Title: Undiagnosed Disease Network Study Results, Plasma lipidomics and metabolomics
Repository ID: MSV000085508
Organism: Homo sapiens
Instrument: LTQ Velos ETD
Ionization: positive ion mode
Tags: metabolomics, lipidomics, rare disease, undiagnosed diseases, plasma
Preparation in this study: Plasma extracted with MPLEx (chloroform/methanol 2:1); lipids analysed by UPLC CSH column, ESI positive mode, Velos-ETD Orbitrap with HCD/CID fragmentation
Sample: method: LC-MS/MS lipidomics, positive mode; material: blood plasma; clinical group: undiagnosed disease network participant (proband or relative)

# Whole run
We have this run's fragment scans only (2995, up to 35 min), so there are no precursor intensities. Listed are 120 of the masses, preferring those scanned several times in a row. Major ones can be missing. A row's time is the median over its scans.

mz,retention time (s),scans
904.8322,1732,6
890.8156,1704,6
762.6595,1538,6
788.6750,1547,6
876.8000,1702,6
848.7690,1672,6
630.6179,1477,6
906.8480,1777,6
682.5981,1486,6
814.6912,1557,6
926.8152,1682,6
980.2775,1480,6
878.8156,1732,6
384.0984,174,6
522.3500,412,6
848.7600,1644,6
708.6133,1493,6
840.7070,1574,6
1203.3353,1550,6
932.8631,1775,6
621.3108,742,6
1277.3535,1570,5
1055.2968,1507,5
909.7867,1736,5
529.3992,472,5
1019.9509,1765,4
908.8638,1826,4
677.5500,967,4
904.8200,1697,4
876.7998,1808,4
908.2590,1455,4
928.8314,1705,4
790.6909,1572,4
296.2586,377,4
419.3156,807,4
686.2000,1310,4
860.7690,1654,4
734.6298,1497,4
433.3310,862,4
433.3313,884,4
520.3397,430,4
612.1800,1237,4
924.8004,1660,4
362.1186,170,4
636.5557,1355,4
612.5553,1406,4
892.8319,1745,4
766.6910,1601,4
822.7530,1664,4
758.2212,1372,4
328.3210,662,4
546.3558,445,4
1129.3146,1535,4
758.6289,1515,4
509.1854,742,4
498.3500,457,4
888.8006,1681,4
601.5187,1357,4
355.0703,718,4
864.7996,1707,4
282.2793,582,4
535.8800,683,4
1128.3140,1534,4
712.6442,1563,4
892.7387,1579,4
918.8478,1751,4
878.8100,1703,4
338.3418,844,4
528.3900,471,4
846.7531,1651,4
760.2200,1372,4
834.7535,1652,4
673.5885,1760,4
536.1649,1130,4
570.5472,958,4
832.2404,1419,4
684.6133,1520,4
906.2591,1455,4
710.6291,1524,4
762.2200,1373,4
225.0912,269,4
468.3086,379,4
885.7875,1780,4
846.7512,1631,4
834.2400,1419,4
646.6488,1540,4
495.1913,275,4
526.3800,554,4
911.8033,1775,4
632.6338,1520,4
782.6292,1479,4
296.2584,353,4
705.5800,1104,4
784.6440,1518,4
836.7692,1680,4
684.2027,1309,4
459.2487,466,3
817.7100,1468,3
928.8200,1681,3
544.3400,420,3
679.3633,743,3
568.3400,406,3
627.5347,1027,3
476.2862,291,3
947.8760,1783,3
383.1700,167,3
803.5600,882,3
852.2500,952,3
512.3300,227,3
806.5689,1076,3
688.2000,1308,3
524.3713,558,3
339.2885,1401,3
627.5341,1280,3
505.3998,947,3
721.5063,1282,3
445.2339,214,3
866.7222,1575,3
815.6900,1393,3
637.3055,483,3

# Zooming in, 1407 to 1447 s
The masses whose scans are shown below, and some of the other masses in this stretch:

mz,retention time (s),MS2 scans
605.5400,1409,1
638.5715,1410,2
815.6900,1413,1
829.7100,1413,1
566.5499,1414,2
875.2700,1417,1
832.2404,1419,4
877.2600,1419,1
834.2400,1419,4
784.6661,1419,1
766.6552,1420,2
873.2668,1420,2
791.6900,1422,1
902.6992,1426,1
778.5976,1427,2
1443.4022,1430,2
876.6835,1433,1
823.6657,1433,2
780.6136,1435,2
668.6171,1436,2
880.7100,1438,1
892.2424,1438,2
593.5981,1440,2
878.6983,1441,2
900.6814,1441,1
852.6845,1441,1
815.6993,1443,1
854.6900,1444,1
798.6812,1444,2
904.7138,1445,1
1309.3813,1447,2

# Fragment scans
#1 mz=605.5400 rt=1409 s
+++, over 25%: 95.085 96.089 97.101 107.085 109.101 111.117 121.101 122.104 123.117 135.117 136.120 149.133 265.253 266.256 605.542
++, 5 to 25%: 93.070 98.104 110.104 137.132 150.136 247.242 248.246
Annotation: Low-mass fragments fit 149.133 C11H17+, 137.132 C10H17+, 135.117 C10H15+, 123.117 C9H15+, 121.101 C9H13+, 111.117 C8H15+, 109.101 C8H13+, 107.085 C8H11+, 97.101 C7H13+, 95.085 C7H11+, 93.070 C7H9+. Candidate ion formulas, none certain: C41H69N2O+ 0.12.

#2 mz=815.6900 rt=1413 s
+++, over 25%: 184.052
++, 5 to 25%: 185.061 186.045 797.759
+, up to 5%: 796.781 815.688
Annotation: Tentatively the lipid SM 42:2;O2 (C47H93N2O6P, [M+H]+). The selected precursor is its M+2 isotope peak. (p = 0.63)

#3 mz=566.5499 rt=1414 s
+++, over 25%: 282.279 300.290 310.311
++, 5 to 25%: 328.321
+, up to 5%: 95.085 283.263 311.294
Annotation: C36H72NO3+; most likely C36H71NO3 as [M+H]+. No structure assigned. (p = 0.99).
Peaks:
  282.279 C18H36NO+
  283.263 C18H35O2+
  300.290 C18H38NO2+
  310.311 C20H40NO+
  328.321 C20H42NO2+
Possible structures for C36H71NO3 [M+H]+ (probability):
  6% N-hexadecanoyl-N-(2-hydroxyethyl)octadecanamide, CCCCCCCCCCCCCCCCCC(=O)N(CCO)C(=O)CCCCCCCCCCCCCCC
  3% CCCCCCCCCCCCCCCCCC(=O)NCCOC(=O)CCCCCCCCCCCCCCC (in silico)
  3% CCCCCCCCCCCCCCCCCC(=O)OCCNC(=O)CCCCCCCCCCCCCCC (in silico)
  88% other

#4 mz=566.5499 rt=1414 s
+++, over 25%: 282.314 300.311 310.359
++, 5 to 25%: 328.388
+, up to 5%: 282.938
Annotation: Ion formula C36H72NO3+; adduct and structure open. A better scan would help confirm this.

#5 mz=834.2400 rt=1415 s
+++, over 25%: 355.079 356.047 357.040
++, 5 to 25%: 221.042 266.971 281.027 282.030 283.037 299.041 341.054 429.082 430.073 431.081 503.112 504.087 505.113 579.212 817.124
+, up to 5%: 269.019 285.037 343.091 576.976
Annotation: Likely siloxane background ion. A better scan would help confirm this. (p = 0.93)

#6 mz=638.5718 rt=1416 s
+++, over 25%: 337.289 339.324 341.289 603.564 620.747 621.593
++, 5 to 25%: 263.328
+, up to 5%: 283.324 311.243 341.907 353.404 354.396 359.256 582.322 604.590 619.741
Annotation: Best ion formula, uncertain: C39H76NO5+. A better scan would help confirm this.

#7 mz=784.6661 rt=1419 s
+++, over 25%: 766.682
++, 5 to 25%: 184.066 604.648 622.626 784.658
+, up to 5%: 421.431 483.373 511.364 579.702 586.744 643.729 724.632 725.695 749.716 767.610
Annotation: Best ion formula, uncertain: C46H90NO8+. A better scan would help confirm this. Some main peaks are unassigned, so the spectrum may be mixed.

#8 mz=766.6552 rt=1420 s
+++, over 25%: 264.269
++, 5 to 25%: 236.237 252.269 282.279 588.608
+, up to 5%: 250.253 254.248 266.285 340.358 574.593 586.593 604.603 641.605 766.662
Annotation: C46H88NO7+; most likely C46H89NO8 as [M+H-H2O]+. No structure assigned. (p = 0.98). Class: Sphingolipids.
Peaks:
  236.237 C16H30N+
  252.269 C17H34N+
  264.269 C18H34N+
  282.279 C18H36NO+
  588.608 C40H78NO+
  766.662 precursor

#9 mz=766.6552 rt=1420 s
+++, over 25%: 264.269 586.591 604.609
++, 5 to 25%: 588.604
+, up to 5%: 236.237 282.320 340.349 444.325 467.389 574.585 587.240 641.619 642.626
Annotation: C46H88NO7+; most likely C46H89NO8 as [M+H-H2O]+. No structure assigned. A better scan would help confirm this. (p = 0.92).
Peaks:
  264.269 C18H34N+
  586.591 C40H76NO+

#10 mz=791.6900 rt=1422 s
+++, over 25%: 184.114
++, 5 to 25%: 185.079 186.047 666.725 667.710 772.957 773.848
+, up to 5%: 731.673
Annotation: Best ion formula, uncertain: C45H94N2O6P+. The selected precursor is its M+2 isotope peak.

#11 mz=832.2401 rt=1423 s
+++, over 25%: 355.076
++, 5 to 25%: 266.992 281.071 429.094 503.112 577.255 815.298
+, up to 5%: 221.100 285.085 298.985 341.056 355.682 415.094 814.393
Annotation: Likely siloxane background ion. A better scan would help confirm this. (p = 0.93)

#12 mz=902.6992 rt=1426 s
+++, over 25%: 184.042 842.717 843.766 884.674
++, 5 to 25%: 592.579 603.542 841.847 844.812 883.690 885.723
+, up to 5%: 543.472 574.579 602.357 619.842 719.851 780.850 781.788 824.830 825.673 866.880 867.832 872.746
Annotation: Best ion formula, uncertain: C54H97NO7P+. A better scan would help confirm this.

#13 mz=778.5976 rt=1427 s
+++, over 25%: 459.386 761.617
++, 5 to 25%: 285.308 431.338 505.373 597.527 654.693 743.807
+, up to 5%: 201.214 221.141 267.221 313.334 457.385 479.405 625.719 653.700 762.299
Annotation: Best ion formula, uncertain: C49H80NO6+. A better scan would help confirm this. (p = 0.75).
Peaks:
  431.338 C24H47O6+

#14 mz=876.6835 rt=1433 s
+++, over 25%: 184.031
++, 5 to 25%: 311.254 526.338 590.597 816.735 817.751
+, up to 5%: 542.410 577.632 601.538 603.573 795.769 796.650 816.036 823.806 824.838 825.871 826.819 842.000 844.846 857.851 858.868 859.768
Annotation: Probably PC O-44:6, C52H94NO7P, as [M+H]+. A better scan would help confirm this. (p = 0.75)

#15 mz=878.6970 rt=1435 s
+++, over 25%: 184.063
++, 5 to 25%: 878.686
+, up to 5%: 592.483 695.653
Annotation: Best ion formula, uncertain: C52H97NO7P+. A better scan would help confirm this. Some main peaks are unassigned, so the spectrum may be mixed.

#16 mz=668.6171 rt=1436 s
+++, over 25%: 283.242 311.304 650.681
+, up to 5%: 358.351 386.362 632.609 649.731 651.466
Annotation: Ion formula C41H82NO5+; adduct and structure open. A better scan would help confirm this.

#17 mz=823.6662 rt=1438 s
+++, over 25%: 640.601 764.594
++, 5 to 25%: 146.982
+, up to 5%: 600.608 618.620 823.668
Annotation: C46H93N2NaO6P+; most likely C46H93N2O6P as [M+Na]+. No structure assigned. (p = 0.92).
Peaks:
  146.982 C2H5NaO4P+
  764.594 C43H84NNaO6P+
  823.668 precursor

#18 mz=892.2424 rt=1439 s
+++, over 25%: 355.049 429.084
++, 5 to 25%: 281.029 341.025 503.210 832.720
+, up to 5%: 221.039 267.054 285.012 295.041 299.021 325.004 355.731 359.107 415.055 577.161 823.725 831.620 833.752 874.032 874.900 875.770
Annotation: Likely siloxane background ion. A better scan would help confirm this. (p = 0.93)

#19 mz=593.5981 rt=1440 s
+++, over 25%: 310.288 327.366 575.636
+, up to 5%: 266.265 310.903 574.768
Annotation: Best ion formula, uncertain: C38H77N2O2+. A better scan would help confirm this. Some main peaks are unassigned, so the spectrum may be mixed.

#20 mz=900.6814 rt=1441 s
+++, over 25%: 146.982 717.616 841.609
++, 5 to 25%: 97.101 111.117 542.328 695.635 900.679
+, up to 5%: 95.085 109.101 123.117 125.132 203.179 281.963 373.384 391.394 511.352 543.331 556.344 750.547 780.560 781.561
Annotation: C52H96NNaO7P+; most likely C52H96NO7P as [M+Na]+. No structure assigned. (p = 0.95). Class: Glycerophospholipids.
Peaks:
  97.101 C7H13+
  111.117 C8H15+
  146.982 C2H5NaO4P+
  841.609 C49H87NaO7P+
  900.679 precursor

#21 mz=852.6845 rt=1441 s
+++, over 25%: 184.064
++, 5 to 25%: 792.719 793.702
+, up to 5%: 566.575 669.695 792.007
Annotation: Probably PC 42:2, C50H96NO8P, as [M+H-H2O]+. A better scan would help confirm this. (p = 0.72)

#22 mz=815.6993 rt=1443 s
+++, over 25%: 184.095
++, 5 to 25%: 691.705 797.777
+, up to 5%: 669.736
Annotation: Best ion formula, uncertain: C47H96N2O6P+.

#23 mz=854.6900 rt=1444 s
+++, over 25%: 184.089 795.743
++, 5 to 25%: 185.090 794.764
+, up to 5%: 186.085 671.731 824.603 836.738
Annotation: Tentatively the lipid PC O-42:4 (C50H94NO7P, [M+H]+). The selected precursor is its M+2 isotope peak. (p = 0.69)

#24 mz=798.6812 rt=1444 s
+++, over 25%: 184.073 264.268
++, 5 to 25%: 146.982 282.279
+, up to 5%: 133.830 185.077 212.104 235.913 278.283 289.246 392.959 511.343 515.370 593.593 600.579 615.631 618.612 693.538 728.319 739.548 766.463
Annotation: [M+H]+ of HexCer 18:1;O2/23:0, C47H91NO8 (rule-based lipid annotation).
Peaks:
  264.268 C18H34N+
  282.279 C18H36NO+

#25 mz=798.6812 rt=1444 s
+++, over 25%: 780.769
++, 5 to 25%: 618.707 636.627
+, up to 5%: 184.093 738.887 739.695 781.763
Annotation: Ion formula C47H92NO8+; adduct and structure open. A better scan would help confirm this. Some main peaks are unassigned, so the spectrum may be mixed.

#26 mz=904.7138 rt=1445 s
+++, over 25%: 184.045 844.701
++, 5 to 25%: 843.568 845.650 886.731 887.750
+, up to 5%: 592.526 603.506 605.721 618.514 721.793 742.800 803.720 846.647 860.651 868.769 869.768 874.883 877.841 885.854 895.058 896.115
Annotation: Best ion formula, uncertain: C54H99NO7P+. A better scan would help confirm this.

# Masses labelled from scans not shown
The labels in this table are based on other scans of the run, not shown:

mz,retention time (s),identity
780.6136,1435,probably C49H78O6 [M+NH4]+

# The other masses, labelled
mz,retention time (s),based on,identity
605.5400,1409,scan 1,unassigned
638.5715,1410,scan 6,tentatively C39H76NO5+
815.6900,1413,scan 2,perhaps an isotope peak of C47H94N2O6P+
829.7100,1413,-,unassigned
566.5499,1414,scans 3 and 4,probably C36H71NO3 [M+H]+
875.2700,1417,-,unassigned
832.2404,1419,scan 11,probably a siloxane background ion
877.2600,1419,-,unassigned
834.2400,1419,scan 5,probably a siloxane background ion
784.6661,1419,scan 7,tentatively C46H90NO8+ (the spectrum may be mixed)
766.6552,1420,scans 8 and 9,probably C46H89NO8 [M+H-H2O]+
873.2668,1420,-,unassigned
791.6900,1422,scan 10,perhaps an isotope peak of C45H94N2O6P+
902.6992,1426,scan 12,tentatively C54H97NO7P+
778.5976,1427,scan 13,tentatively C49H80NO6+
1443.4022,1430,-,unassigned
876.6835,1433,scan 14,"likely PC O-44:6, C52H94NO7P [M+H]+"
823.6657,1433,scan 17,probably C46H93N2O6P [M+Na]+
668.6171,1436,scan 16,probably C41H82NO5+
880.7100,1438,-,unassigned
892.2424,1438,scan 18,probably a siloxane background ion
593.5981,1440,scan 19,tentatively C38H77N2O2+ (the spectrum may be mixed)
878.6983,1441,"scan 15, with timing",probably [M+H]+ of the molecule that gives 900.6814 (C52H96NO7P)
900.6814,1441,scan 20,probably C52H96NO7P [M+Na]+
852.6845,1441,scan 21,"likely PC 42:2, C50H96NO8P [M+H-H2O]+"
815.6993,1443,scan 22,tentatively C47H96N2O6P+
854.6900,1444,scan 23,perhaps an isotope peak of C50H95NO7P+
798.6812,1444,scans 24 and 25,"HexCer 18:1;O2/23:0, C47H91NO8 [M+H]+"
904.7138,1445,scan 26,tentatively C54H99NO7P+
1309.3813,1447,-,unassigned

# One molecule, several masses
- At 1441 s, 2 masses probably come from one molecule, C52H96NO7P: 900.6814 [M+Na]+ and 878.6983 [M+H]+.